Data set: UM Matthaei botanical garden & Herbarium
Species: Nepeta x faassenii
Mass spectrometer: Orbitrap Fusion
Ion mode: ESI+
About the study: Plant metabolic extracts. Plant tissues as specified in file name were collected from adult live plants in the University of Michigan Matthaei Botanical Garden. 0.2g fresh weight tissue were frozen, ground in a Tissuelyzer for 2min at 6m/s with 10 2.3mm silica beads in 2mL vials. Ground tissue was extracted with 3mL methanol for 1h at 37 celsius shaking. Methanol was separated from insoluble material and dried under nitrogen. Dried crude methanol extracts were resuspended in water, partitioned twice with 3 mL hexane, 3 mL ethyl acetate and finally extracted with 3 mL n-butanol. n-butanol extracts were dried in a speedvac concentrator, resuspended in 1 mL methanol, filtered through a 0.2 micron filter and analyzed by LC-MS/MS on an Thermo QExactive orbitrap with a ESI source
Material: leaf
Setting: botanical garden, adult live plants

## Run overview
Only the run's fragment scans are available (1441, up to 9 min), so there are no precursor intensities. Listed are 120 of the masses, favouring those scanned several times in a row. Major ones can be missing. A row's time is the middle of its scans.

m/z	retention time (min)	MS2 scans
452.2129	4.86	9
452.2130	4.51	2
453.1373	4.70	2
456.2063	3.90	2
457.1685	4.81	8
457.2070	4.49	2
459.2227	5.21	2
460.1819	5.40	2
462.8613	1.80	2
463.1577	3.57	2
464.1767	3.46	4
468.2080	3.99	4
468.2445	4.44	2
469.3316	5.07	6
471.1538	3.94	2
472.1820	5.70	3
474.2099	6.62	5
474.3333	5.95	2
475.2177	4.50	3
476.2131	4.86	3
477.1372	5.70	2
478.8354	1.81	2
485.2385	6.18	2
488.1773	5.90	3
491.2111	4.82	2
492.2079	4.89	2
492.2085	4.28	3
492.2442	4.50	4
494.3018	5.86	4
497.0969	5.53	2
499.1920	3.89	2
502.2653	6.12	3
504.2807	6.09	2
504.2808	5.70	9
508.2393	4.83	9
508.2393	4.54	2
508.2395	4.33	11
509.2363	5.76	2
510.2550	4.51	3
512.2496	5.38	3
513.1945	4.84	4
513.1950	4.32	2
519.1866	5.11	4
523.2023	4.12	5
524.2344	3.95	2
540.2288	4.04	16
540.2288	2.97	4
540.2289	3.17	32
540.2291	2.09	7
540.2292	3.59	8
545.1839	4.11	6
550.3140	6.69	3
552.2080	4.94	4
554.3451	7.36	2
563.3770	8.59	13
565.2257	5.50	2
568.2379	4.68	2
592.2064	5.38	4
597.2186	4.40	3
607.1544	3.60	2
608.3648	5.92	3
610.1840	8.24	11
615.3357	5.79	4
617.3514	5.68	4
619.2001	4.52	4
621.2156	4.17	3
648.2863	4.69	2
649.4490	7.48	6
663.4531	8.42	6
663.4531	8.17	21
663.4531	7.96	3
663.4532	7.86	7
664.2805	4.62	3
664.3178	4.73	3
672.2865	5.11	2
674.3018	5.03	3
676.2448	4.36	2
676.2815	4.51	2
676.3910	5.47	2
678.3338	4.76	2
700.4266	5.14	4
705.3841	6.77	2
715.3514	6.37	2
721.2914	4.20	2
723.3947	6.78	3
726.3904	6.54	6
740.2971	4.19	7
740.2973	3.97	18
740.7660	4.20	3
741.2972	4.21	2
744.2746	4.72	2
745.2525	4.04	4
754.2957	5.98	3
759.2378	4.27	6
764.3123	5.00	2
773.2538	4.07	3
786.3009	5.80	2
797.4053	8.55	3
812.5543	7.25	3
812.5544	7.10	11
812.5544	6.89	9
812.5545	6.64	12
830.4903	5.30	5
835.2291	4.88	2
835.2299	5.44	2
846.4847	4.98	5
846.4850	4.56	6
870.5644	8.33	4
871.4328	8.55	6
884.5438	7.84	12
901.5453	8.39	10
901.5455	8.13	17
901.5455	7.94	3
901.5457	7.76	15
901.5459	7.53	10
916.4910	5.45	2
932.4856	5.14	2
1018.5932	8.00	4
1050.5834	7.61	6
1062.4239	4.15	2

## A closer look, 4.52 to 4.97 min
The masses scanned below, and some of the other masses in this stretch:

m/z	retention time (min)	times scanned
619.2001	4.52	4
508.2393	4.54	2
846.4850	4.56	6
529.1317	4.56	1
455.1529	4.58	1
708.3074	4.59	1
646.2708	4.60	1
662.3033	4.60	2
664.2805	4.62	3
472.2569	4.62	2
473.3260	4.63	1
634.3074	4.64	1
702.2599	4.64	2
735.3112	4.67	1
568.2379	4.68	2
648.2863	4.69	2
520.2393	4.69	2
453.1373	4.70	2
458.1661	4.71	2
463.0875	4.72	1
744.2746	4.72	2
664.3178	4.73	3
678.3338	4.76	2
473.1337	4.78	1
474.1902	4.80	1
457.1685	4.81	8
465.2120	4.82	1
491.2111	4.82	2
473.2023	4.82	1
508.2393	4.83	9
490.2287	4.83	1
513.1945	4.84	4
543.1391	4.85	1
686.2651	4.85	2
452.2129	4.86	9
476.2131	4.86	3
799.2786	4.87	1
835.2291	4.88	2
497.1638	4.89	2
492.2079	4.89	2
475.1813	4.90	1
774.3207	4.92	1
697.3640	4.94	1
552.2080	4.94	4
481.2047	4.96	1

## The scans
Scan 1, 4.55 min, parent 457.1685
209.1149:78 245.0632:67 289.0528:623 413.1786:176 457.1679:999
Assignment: Ion C19H30NaO11+, likely [M+Na]+ of C19H30O11; structure open. Estimated probability 0.96.
Fragment ions: m/z 209.1149 C10H18NaO3+; m/z 245.0632 C8H14NaO7+; m/z 289.0528 C9H14NaO9+; m/z 413.1786 C18H30NaO9+ (CO2 lost); m/z 457.1679 C19H30NaO11+ precursor

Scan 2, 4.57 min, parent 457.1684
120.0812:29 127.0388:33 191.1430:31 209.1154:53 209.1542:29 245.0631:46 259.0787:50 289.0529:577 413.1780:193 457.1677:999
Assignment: Ion C19H30NaO11+, likely [M+Na]+ of C19H30O11; structure open. Estimated probability 0.94.
Fragment ions: m/z 127.0388 C6H7O3+; m/z 191.1430 C13H19O+; m/z 209.1154 C10H18NaO3+; m/z 209.1542 C13H21O2+; m/z 245.0631 C8H14NaO7+; m/z 259.0787 C9H16NaO7+; m/z 289.0529 C9H14NaO9+; m/z 413.1780 C18H30NaO9+ (CO2 lost); m/z 457.1677 C19H30NaO11+ precursor

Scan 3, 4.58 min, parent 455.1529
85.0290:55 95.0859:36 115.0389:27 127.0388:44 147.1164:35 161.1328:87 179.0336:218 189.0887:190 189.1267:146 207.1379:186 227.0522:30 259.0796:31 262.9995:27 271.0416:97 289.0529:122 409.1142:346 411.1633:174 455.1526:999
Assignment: Tentative composition C19H28NaO11+. Estimated probability 0.74.
Fragment ions: m/z 85.0290 C4H5O2+; m/z 95.0859 C7H11+; m/z 115.0389 C5H7O3+; m/z 127.0388 C6H7O3+; m/z 147.1164 C11H15+; m/z 161.1328 C12H17+; m/z 179.0336 C9H7O4+; m/z 189.0887 C10H14NaO2+; m/z 189.1267 C13H17O+; m/z 207.1379 C13H19O2+; m/z 227.0522 C8H12NaO6+; m/z 259.0796 C9H16NaO7+; m/z 271.0416 C9H12NaO8+; m/z 289.0529 C9H14NaO9+; m/z 411.1633 C18H28NaO9+ (CO2 lost); m/z 455.1526 C19H28NaO11+ precursor

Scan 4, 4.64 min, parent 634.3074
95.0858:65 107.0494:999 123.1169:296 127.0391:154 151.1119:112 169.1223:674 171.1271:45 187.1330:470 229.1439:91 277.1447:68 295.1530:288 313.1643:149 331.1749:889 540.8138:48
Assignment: Tentative formulas, best first: C29H48NO14+ 0.76. Top candidate: [M+NH4]+ of C29H44O14. If C29H48NO14+: assigned ions: 331.1749 C16H27O7+, 313.1643 C16H25O6+, 295.1530 C16H23O5+, 277.1447 C16H21O4+, 229.1439 C12H21O4+, 187.1330 C10H19O3+, 169.1223 C10H17O2+, 151.1119 C10H15O+, 127.0391 C6H7O3+, 123.1169 C9H15+, 107.0494 C7H7O+, 95.0858 C7H11+.

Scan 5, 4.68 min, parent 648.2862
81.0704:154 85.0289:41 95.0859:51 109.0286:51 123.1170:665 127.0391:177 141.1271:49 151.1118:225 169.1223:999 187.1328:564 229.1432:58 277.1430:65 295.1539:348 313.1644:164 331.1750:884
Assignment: Tentative formulas, best first: C29H46NO15+ 0.82. Top candidate: [M+NH4]+ of C29H42O15. If C29H46NO15+: assigned ions: 331.1750 C16H27O7+, 313.1644 C16H25O6+, 295.1539 C16H23O5+, 277.1430 C16H21O4+, 229.1432 C12H21O4+, 187.1328 C10H19O3+, 169.1223 C10H17O2+, 151.1118 C10H15O+, 141.1271 C9H17O+, 127.0391 C6H7O3+, 123.1170 C9H15+, 109.0286 C6H5O2+, 95.0859 C7H11+, 85.0289 C4H5O2+, 81.0704 C6H9+.

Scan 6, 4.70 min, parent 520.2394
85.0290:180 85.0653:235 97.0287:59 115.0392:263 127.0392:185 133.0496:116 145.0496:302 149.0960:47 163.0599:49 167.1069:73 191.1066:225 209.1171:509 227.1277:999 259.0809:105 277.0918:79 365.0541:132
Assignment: Ion C23H38NO12+, likely [M+NH4]+ of C23H34O12; structure open. Estimated probability 0.99.
Fragment ions: m/z 85.0290 C4H5O2+; m/z 85.0653 C5H9O+; m/z 97.0287 C5H5O2+; m/z 115.0392 C5H7O3+; m/z 127.0392 C6H7O3+; m/z 133.0496 C5H9O4+; m/z 145.0496 C6H9O4+; m/z 149.0960 C10H13O+; m/z 163.0599 C6H11O5+; m/z 167.1069 C10H15O2+; m/z 191.1066 C12H15O2+; m/z 209.1171 C12H17O3+; m/z 227.1277 C12H19O4+; m/z 259.0809 C11H15O7+; m/z 277.0918 C11H17O8+

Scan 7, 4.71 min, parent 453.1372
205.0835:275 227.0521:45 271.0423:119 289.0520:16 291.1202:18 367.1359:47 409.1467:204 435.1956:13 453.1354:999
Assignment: Ion C19H26NaO11+, likely [M+Na]+ of C19H26O11; structure open. Estimated probability 0.96.
Fragment ions: m/z 205.0835 C10H14NaO3+; m/z 227.0521 C8H12NaO6+; m/z 271.0423 C9H12NaO8+; m/z 289.0520 C9H14NaO9+; m/z 291.1202 C14H20NaO5+; m/z 367.1359 C16H24NaO8+ (C3H2O3 lost); m/z 409.1467 C18H26NaO9+ (CO2 lost); m/z 453.1354 C19H26NaO11+ precursor

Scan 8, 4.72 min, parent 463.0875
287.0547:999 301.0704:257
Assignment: [M+H]+ of C21H18O12; a weak lead is Scutellarein-7-glucuronide, O=C(O)C1OC(Oc2cc3oc(-c4ccc(O)cc4)cc(=O)c3c(O)c2O)C(O)C(O)C1O or something close to it. Estimated probability 0.53. Likely class: Flavonoids.
Fragment ions: m/z 287.0547 C15H11O6+; m/z 301.0704 C16H13O6+

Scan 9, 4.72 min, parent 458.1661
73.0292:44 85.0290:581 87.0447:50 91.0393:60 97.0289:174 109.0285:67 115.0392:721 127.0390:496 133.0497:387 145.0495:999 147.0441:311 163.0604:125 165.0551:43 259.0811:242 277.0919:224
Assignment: Ion C20H28NO11+, likely [M+NH4]+ of C20H24O11; structure open. Estimated probability 1.00.
Fragment ions: m/z 73.0292 C3H5O2+; m/z 85.0290 C4H5O2+; m/z 87.0447 C4H7O2+; m/z 91.0393 C3H7O3+; m/z 97.0289 C5H5O2+; m/z 109.0285 C6H5O2+; m/z 115.0392 C5H7O3+; m/z 127.0390 C6H7O3+; m/z 133.0497 C5H9O4+; m/z 145.0495 C6H9O4+; m/z 147.0441 C9H7O2+; m/z 163.0604 C6H11O5+; m/z 165.0551 C9H9O3+; m/z 259.0811 C11H15O7+; m/z 277.0919 C11H17O8+

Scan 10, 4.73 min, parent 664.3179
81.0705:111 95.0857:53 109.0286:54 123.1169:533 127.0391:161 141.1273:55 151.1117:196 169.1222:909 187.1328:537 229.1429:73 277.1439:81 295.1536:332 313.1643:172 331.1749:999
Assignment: Ion C30H50NO15+, likely [M+NH4]+ of C30H46O15; structure open. A better scan would help confirm this. Estimated probability 0.72.
Fragment ions: m/z 81.0705 C6H9+; m/z 95.0857 C7H11+; m/z 109.0286 C6H5O2+; m/z 123.1169 C9H15+; m/z 127.0391 C6H7O3+; m/z 141.1273 C9H17O+; m/z 151.1117 C10H15O+; m/z 169.1222 C10H17O2+; m/z 187.1328 C10H19O3+; m/z 229.1429 C12H21O4+; m/z 277.1439 C16H21O4+; m/z 295.1536 C16H23O5+; m/z 313.1643 C16H25O6+; m/z 331.1749 C16H27O7+

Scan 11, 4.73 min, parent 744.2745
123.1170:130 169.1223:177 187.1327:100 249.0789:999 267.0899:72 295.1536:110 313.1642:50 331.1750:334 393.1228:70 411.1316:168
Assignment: Fragments with one fitting formula: 123.1170 C9H15+. Tentative formulas, best first: C33H46NO18+ 0.11.

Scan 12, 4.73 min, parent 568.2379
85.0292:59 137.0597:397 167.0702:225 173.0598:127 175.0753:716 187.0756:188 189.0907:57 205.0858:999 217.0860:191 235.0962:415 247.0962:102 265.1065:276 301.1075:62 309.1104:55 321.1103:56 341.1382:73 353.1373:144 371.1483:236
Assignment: [M+NH4]+ of C27H34O12; a weak lead is Isoeucommin A, COc1cc(C2OCC3C(c4cc(OC)c(O)c(OC)c4)OCC23)ccc1OC1OC(CO)C(O)C(O)C1O or something close to it. Estimated probability 0.52. Likely class: Lignan glycosides.
Chance of each structure for C27H34O12 [M+NH4]+: Isoeucommin A, COc1cc(C2OCC3C(c4cc(OC)c(O)c(OC)c4)OCC23)ccc1OC1OC(CO)C(O)C(O)C1O: 0.26; Eucommin A, COc1cc(C2OCC3C(c4cc(OC)c(OC5OC(CO)C(O)C(O)C5O)c(OC)c4)OCC23)ccc1O: 0.11; none of these: 0.63
Fragment ions: m/z 85.0292 C4H5O2+; m/z 137.0597 C8H9O2+; m/z 167.0702 C9H11O3+; m/z 173.0598 C11H9O2+; m/z 175.0753 C11H11O2+; m/z 187.0756 C12H11O2+; m/z 189.0907 C12H13O2+; m/z 205.0858 C12H13O3+; m/z 217.0860 C13H13O3+; m/z 235.0962 C13H15O4+; m/z 247.0962 C14H15O4+; m/z 265.1065 C14H17O5+; m/z 301.1075 C17H17O5+; m/z 341.1382 C20H21O5+; m/z 371.1483 C21H23O6+

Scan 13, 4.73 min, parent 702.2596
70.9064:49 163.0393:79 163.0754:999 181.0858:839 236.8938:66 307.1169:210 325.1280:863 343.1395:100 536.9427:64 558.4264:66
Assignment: Ion C31H44NO17+, likely [M+NH4]+ of C31H40O17; structure open. Estimated probability 0.96.
Fragment ions: m/z 163.0393 C9H7O3+; m/z 163.0754 C10H11O2+; m/z 181.0858 C10H13O3+; m/z 307.1169 C16H19O6+; m/z 325.1280 C16H21O7+; m/z 343.1395 C16H23O8+

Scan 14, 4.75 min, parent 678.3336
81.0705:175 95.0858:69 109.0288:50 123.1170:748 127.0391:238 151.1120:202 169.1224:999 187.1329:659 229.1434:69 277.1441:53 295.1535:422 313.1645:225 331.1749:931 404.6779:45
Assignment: Tentative composition C31H52NO15+. Another ion of the same compound would help confirm this. Estimated probability 0.53.
Fragment ions: m/z 81.0705 C6H9+; m/z 95.0858 C7H11+; m/z 109.0288 C6H5O2+; m/z 123.1170 C9H15+; m/z 127.0391 C6H7O3+; m/z 151.1120 C10H15O+; m/z 169.1224 C10H17O2+; m/z 187.1329 C10H19O3+; m/z 229.1434 C12H21O4+; m/z 277.1441 C16H21O4+; m/z 295.1535 C16H23O5+; m/z 313.1645 C16H25O6+; m/z 331.1749 C16H27O7+

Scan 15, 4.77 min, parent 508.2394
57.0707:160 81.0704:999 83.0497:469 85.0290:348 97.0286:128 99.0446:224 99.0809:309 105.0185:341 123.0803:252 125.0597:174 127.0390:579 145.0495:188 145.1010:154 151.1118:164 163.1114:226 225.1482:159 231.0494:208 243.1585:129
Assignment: Ion C22H38NO12+, likely [M+NH4]+ of C22H34O12; structure open. Estimated probability 0.93.
Fragment ions: m/z 57.0707 C4H9+; m/z 81.0704 C6H9+; m/z 83.0497 C5H7O+; m/z 85.0290 C4H5O2+; m/z 97.0286 C5H5O2+; m/z 99.0446 C5H7O2+; m/z 99.0809 C6H11O+; m/z 105.0185 C3H5O4+; m/z 123.0803 C8H11O+; m/z 125.0597 C7H9O2+; m/z 127.0390 C6H7O3+; m/z 145.0495 C6H9O4+; m/z 145.1010 C11H13+; m/z 151.1118 C10H15O+; m/z 163.1114 C11H15O+; m/z 225.1482 C13H21O3+; m/z 231.0494 C9H11O7+; m/z 243.1585 C13H23O4+

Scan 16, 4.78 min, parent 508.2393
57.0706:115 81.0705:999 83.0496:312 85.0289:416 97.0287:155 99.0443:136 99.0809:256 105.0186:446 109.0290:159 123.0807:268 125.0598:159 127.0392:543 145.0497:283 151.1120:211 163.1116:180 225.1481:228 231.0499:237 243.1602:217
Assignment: Ion C22H38NO12+, likely [M+NH4]+ of C22H34O12; structure open. Estimated probability 0.93.
Fragment ions: m/z 57.0706 C4H9+; m/z 81.0705 C6H9+; m/z 83.0496 C5H7O+; m/z 85.0289 C4H5O2+; m/z 97.0287 C5H5O2+; m/z 99.0443 C5H7O2+; m/z 99.0809 C6H11O+; m/z 105.0186 C3H5O4+; m/z 109.0290 C6H5O2+; m/z 123.0807 C8H11O+; m/z 125.0598 C7H9O2+; m/z 127.0392 C6H7O3+; m/z 145.0497 C6H9O4+; m/z 151.1120 C10H15O+; m/z 163.1116 C11H15O+; m/z 225.1481 C13H21O3+; m/z 231.0499 C9H11O7+; m/z 243.1602 C13H23O4+

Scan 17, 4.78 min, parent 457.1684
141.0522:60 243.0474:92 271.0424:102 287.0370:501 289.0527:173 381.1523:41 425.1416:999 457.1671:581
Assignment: Ion C19H30NaO11+, likely [M+Na]+ of C19H30O11; structure open. Estimated probability 0.99.
Fragment ions: m/z 141.0522 C5H10NaO3+; m/z 243.0474 C8H12NaO7+; m/z 271.0424 C9H12NaO8+; m/z 287.0370 C9H12NaO9+; m/z 289.0527 C9H14NaO9+; m/z 381.1523 C17H26NaO8+ (C2H4O3 lost); m/z 425.1416 C18H26NaO10+ (CH4O lost); m/z 457.1671 C19H30NaO11+ precursor

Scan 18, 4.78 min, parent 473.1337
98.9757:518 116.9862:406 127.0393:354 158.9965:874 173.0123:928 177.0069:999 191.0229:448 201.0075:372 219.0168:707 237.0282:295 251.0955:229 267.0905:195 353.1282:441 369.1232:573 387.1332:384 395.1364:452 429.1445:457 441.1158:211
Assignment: Precursor loses CO2 to 429.1445, C3H2O3 to 387.1332. Fragments with one fitting formula: 127.0393 C6H7O3+.

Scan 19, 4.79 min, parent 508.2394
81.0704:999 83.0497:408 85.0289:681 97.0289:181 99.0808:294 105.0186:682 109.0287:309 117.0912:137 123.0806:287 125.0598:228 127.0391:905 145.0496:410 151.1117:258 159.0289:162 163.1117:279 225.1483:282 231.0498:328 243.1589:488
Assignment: Ion C22H38NO12+, likely [M+NH4]+ of C22H34O12; structure open. Estimated probability 0.93.
Fragment ions: m/z 81.0704 C6H9+; m/z 83.0497 C5H7O+; m/z 85.0289 C4H5O2+; m/z 97.0289 C5H5O2+; m/z 99.0808 C6H11O+; m/z 105.0186 C3H5O4+; m/z 109.0287 C6H5O2+; m/z 117.0912 C6H13O2+; m/z 123.0806 C8H11O+; m/z 125.0598 C7H9O2+; m/z 127.0391 C6H7O3+; m/z 145.0496 C6H9O4+; m/z 151.1117 C10H15O+; m/z 159.0289 C6H7O5+; m/z 163.1117 C11H15O+; m/z 225.1483 C13H21O3+; m/z 231.0498 C9H11O7+; m/z 243.1589 C13H23O4+

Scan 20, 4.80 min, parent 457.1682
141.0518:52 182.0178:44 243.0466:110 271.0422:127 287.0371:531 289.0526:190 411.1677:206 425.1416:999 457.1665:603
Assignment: Ion C19H30NaO11+, likely [M+Na]+ of C19H30O11; structure open. Estimated probability 0.98.
Fragment ions: m/z 141.0518 C5H10NaO3+; m/z 243.0466 C8H12NaO7+; m/z 271.0422 C9H12NaO8+; m/z 287.0371 C9H12NaO9+; m/z 289.0526 C9H14NaO9+; m/z 425.1416 C18H26NaO10+ (CH4O lost); m/z 457.1665 C19H30NaO11+ precursor

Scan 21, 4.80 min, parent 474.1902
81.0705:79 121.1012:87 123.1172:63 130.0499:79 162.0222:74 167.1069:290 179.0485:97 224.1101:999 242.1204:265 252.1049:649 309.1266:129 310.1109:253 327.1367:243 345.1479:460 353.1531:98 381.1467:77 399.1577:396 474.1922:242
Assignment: Tentative composition C20H32N3O8S+. Estimated probability 0.58.
Fragment ions: m/z 81.0705 C6H9+; m/z 121.1012 C9H13+; m/z 123.1172 C9H15+; m/z 130.0499 C5H8NO3+; m/z 162.0222 C5H8NO3S+; m/z 167.1069 C10H15O2+; m/z 224.1101 C12H18NOS+; m/z 242.1204 C12H20NO2S+; m/z 252.1049 C13H18NO2S+; m/z 309.1266 C15H21N2O3S+; m/z 310.1109 C15H20NO4S+; m/z 327.1367 C15H23N2O4S+; m/z 345.1479 C15H25N2O5S+; m/z 353.1531 C17H25N2O4S+; m/z 381.1467 C18H25N2O5S+ (C2H7NO3 lost); m/z 399.1577 C18H27N2O6S+ (C2H5NO2 lost); m/z 474.1922 C20H32N3O8S+ precursor

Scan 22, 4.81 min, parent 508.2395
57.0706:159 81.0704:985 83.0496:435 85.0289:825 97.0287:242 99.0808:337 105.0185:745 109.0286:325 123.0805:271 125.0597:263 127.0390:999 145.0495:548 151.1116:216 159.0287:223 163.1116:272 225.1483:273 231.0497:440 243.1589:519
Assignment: Ion C22H38NO12+, likely [M+NH4]+ of C22H34O12; structure open. Estimated probability 0.93.
Fragment ions: m/z 57.0706 C4H9+; m/z 81.0704 C6H9+; m/z 83.0496 C5H7O+; m/z 85.0289 C4H5O2+; m/z 97.0287 C5H5O2+; m/z 99.0808 C6H11O+; m/z 105.0185 C3H5O4+; m/z 109.0286 C6H5O2+; m/z 123.0805 C8H11O+; m/z 125.0597 C7H9O2+; m/z 127.0390 C6H7O3+; m/z 145.0495 C6H9O4+; m/z 151.1116 C10H15O+; m/z 159.0287 C6H7O5+; m/z 163.1116 C11H15O+; m/z 225.1483 C13H21O3+; m/z 231.0497 C9H11O7+; m/z 243.1589 C13H23O4+

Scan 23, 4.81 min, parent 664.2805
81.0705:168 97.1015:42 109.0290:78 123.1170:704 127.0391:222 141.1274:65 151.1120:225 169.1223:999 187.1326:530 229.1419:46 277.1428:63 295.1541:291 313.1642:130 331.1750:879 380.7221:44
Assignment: Best formula C29H42O16 as [M+NH4]+; not identified further.
Fragment ions: m/z 81.0705 C6H9+; m/z 97.1015 C7H13+; m/z 109.0290 C6H5O2+; m/z 123.1170 C9H15+; m/z 127.0391 C6H7O3+; m/z 141.1274 C9H17O+; m/z 151.1120 C10H15O+; m/z 169.1223 C10H17O2+; m/z 187.1326 C10H19O3+; m/z 277.1428 C16H21O4+; m/z 295.1541 C16H23O5+; m/z 313.1642 C16H25O6+; m/z 331.1750 C16H27O7+

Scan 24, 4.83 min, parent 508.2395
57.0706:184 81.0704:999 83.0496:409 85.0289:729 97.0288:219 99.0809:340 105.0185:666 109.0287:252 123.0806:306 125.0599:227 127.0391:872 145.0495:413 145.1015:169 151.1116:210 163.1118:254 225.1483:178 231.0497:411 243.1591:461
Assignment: Ion C22H38NO12+, likely [M+NH4]+ of C22H34O12; structure open. Estimated probability 0.93.
Fragment ions: m/z 57.0706 C4H9+; m/z 81.0704 C6H9+; m/z 83.0496 C5H7O+; m/z 85.0289 C4H5O2+; m/z 97.0288 C5H5O2+; m/z 99.0809 C6H11O+; m/z 105.0185 C3H5O4+; m/z 109.0287 C6H5O2+; m/z 123.0806 C8H11O+; m/z 125.0599 C7H9O2+; m/z 127.0391 C6H7O3+; m/z 145.0495 C6H9O4+; m/z 145.1015 C11H13+; m/z 151.1116 C10H15O+; m/z 163.1118 C11H15O+; m/z 225.1483 C13H21O3+; m/z 231.0497 C9H11O7+; m/z 243.1591 C13H23O4+

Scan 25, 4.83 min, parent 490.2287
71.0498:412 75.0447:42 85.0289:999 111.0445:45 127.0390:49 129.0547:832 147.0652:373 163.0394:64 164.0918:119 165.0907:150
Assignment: [M+NH4]+ of C22H32O11; a weak lead is Eugenol rutinoside, C=CCc1ccc(OC2OC(COC3OC(C)C(O)C(O)C3O)C(O)C(O)C2O)c(OC)c1 or something close to it. Estimated probability 0.52.
Chance of each structure for C22H32O11 [M+NH4]+: Eugenol rutinoside, C=CCc1ccc(OC2OC(COC3OC(C)C(O)C(O)C3O)C(O)C(O)C2O)c(OC)c1: 0.35; none of these: 0.65
Fragment ions: m/z 71.0498 C4H7O+; m/z 75.0447 C3H7O2+; m/z 85.0289 C4H5O2+; m/z 111.0445 C6H7O2+; m/z 127.0390 C6H7O3+; m/z 129.0547 C6H9O3+; m/z 147.0652 C6H11O4+; m/z 163.0394 C9H7O3+; m/z 164.0918 C6H14NO4+; m/z 165.0907 C10H13O2+

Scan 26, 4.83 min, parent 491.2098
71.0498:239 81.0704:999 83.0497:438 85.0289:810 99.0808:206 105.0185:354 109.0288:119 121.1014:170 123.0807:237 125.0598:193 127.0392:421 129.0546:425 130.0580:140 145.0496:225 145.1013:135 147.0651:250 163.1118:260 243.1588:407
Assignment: Comes out with scan 15, and together they fit one molecule, C22H34O12, as [M+NH4]+ there and [M+H]+ here. The ion is then C22H35O12+.
Fragment ions: m/z 71.0498 C4H7O+; m/z 81.0704 C6H9+; m/z 83.0497 C5H7O+; m/z 85.0289 C4H5O2+; m/z 99.0808 C6H11O+; m/z 105.0185 C3H5O4+; m/z 109.0288 C6H5O2+; m/z 121.1014 C9H13+; m/z 123.0807 C8H11O+; m/z 125.0598 C7H9O2+; m/z 127.0392 C6H7O3+; m/z 129.0546 C6H9O3+; m/z 145.0496 C6H9O4+; m/z 145.1013 C11H13+; m/z 147.0651 C6H11O4+; m/z 163.1118 C11H15O+; m/z 243.1588 C13H23O4+

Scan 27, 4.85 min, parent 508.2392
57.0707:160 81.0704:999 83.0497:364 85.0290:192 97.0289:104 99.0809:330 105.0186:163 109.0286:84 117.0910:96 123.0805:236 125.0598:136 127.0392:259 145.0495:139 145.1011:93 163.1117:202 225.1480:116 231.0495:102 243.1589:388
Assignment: Ion C22H38NO12+, likely [M+NH4]+ of C22H34O12; structure open. Estimated probability 0.93.
Fragment ions: m/z 57.0707 C4H9+; m/z 81.0704 C6H9+; m/z 83.0497 C5H7O+; m/z 85.0290 C4H5O2+; m/z 97.0289 C5H5O2+; m/z 99.0809 C6H11O+; m/z 105.0186 C3H5O4+; m/z 109.0286 C6H5O2+; m/z 117.0910 C6H13O2+; m/z 123.0805 C8H11O+; m/z 125.0598 C7H9O2+; m/z 127.0392 C6H7O3+; m/z 145.0495 C6H9O4+; m/z 145.1011 C11H13+; m/z 163.1117 C11H15O+; m/z 225.1480 C13H21O3+; m/z 231.0495 C9H11O7+; m/z 243.1589 C13H23O4+

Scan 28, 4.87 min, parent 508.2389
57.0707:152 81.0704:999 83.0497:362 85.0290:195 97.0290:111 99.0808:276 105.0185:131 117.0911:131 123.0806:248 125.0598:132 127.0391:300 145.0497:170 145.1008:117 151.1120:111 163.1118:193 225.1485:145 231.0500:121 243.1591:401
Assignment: Ion C22H38NO12+, likely [M+NH4]+ of C22H34O12; structure open. Estimated probability 0.93.
Fragment ions: m/z 57.0707 C4H9+; m/z 81.0704 C6H9+; m/z 83.0497 C5H7O+; m/z 85.0290 C4H5O2+; m/z 97.0290 C5H5O2+; m/z 99.0808 C6H11O+; m/z 105.0185 C3H5O4+; m/z 117.0911 C6H13O2+; m/z 123.0806 C8H11O+; m/z 125.0598 C7H9O2+; m/z 127.0391 C6H7O3+; m/z 145.0497 C6H9O4+; m/z 145.1008 C11H13+; m/z 151.1120 C10H15O+; m/z 163.1118 C11H15O+; m/z 225.1485 C13H21O3+; m/z 231.0500 C9H11O7+; m/z 243.1591 C13H23O4+

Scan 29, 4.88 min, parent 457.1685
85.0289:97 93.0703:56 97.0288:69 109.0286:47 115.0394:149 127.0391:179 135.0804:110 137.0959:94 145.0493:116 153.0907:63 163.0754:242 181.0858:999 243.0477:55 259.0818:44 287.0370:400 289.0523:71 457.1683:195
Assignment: Ion C19H30NaO11+, likely [M+Na]+ of C19H30O11; structure open. Another ion of the same compound would help confirm this. Estimated probability 0.92.
Fragment ions: m/z 85.0289 C4H5O2+; m/z 93.0703 C7H9+; m/z 97.0288 C5H5O2+; m/z 109.0286 C6H5O2+; m/z 115.0394 C5H7O3+; m/z 127.0391 C6H7O3+; m/z 135.0804 C9H11O+; m/z 137.0959 C9H13O+; m/z 145.0493 C6H9O4+; m/z 153.0907 C9H13O2+; m/z 163.0754 C10H11O2+; m/z 181.0858 C10H13O3+; m/z 243.0477 C8H12NaO7+; m/z 259.0818 C11H15O7+; m/z 287.0370 C9H12NaO9+; m/z 289.0523 C9H14NaO9+; m/z 457.1683 C19H30NaO11+ precursor

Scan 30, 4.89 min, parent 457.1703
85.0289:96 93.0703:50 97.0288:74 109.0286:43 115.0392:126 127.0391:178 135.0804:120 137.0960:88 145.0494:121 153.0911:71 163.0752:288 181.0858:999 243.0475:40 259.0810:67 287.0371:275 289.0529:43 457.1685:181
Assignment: Ion C19H30NaO11+, likely [M+Na]+ of C19H30O11; structure open. Another ion of the same compound would help confirm this. Estimated probability 0.83.
Fragment ions: m/z 85.0289 C4H5O2+; m/z 93.0703 C7H9+; m/z 97.0288 C5H5O2+; m/z 109.0286 C6H5O2+; m/z 115.0392 C5H7O3+; m/z 127.0391 C6H7O3+; m/z 135.0804 C9H11O+; m/z 137.0960 C9H13O+; m/z 145.0494 C6H9O4+; m/z 153.0911 C9H13O2+; m/z 163.0752 C10H11O2+; m/z 181.0858 C10H13O3+; m/z 243.0475 C8H12NaO7+; m/z 259.0810 C11H15O7+; m/z 287.0371 C9H12NaO9+; m/z 289.0529 C9H14NaO9+; m/z 457.1685 C19H30NaO11+ precursor

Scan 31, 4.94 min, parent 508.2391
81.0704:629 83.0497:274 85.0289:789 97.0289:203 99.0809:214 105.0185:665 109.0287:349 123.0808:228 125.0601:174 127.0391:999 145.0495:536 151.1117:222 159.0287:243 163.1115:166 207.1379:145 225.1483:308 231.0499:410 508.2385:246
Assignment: Ion C22H38NO12+, likely [M+NH4]+ of C22H34O12; structure open. Estimated probability 0.93.
Fragment ions: m/z 81.0704 C6H9+; m/z 83.0497 C5H7O+; m/z 85.0289 C4H5O2+; m/z 97.0289 C5H5O2+; m/z 99.0809 C6H11O+; m/z 105.0185 C3H5O4+; m/z 109.0287 C6H5O2+; m/z 123.0808 C8H11O+; m/z 125.0601 C7H9O2+; m/z 127.0391 C6H7O3+; m/z 145.0495 C6H9O4+; m/z 151.1117 C10H15O+; m/z 159.0287 C6H7O5+; m/z 163.1115 C11H15O+; m/z 207.1379 C13H19O2+; m/z 225.1483 C13H21O3+; m/z 231.0499 C9H11O7+; m/z 508.2385 C22H38NO12+ precursor

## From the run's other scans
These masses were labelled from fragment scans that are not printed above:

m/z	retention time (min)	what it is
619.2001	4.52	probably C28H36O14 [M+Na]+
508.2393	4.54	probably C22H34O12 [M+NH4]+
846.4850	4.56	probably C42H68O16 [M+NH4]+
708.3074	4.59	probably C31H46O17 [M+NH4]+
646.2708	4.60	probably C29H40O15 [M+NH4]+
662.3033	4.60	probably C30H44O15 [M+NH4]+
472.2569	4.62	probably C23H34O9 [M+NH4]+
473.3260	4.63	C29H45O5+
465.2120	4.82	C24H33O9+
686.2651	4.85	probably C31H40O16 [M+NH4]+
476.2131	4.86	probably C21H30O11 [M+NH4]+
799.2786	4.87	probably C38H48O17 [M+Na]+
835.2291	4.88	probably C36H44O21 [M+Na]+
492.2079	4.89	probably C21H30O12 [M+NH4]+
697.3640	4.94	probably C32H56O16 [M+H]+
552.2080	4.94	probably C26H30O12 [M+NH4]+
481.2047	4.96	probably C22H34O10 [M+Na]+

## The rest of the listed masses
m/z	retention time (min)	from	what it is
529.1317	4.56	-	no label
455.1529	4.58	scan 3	tentatively C19H28NaO11+
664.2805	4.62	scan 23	probably C29H42O16 [M+NH4]+
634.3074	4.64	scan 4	no label
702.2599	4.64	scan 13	probably C31H40O17 [M+NH4]+
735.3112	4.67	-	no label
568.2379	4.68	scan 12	tentatively Isoeucommin A or an isomer, C27H34O12 [M+NH4]+
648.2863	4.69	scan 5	no label
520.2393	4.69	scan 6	probably C23H34O12 [M+NH4]+
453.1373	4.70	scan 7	probably C19H26O11 [M+Na]+
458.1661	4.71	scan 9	probably C20H24O11 [M+NH4]+
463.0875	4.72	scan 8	tentatively Scutellarein-7-glucuronide or an isomer, C21H18O12 [M+H]+
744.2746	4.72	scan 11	no label
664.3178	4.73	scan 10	probably C30H46O15 [M+NH4]+
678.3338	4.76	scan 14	tentatively C31H52NO15+
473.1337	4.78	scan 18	no label
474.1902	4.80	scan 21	tentatively C20H32N3O8S+
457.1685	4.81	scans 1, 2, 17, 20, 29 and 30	probably C19H30O11 [M+Na]+
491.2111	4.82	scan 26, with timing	probably [M+H]+ of the molecule that gives 508.2393 (C22H34O12)
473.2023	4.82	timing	probably [M+H-H2O]+ of the molecule that gives 508.2393 (C22H34O12)
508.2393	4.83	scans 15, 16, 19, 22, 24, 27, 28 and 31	probably C22H34O12 [M+NH4]+
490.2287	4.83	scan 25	tentatively Eugenol rutinoside or an isomer, C22H32O11 [M+NH4]+
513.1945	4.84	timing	probably [M+Na]+ of the molecule that gives 508.2393 (C22H34O12)
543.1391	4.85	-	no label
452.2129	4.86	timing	probably [M+NH4]+ of the molecule that gives 457.1685 (C19H30O11)
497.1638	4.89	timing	probably [M+Na]+ of the molecule that gives 492.2079 (C21H30O12)
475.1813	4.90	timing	probably [M+H]+ of the molecule that gives 492.2079 (C21H30O12)
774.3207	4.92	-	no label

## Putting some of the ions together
- At 4.81 min, 2 masses probably come from one molecule, C19H30O11: 457.1685 [M+Na]+ and 452.2129 [M+NH4]+.
- At 4.83 min, 4 masses probably come from one molecule, C22H34O12: 508.2393 [M+NH4]+, 491.2111 [M+H]+, 513.1945 [M+Na]+ and 473.2023 [M+H-H2O]+.
- At 4.89 min, 3 masses probably come from one molecule, C21H30O12: 492.2079 [M+NH4]+, 475.1813 [M+H]+ and 497.1638 [M+Na]+.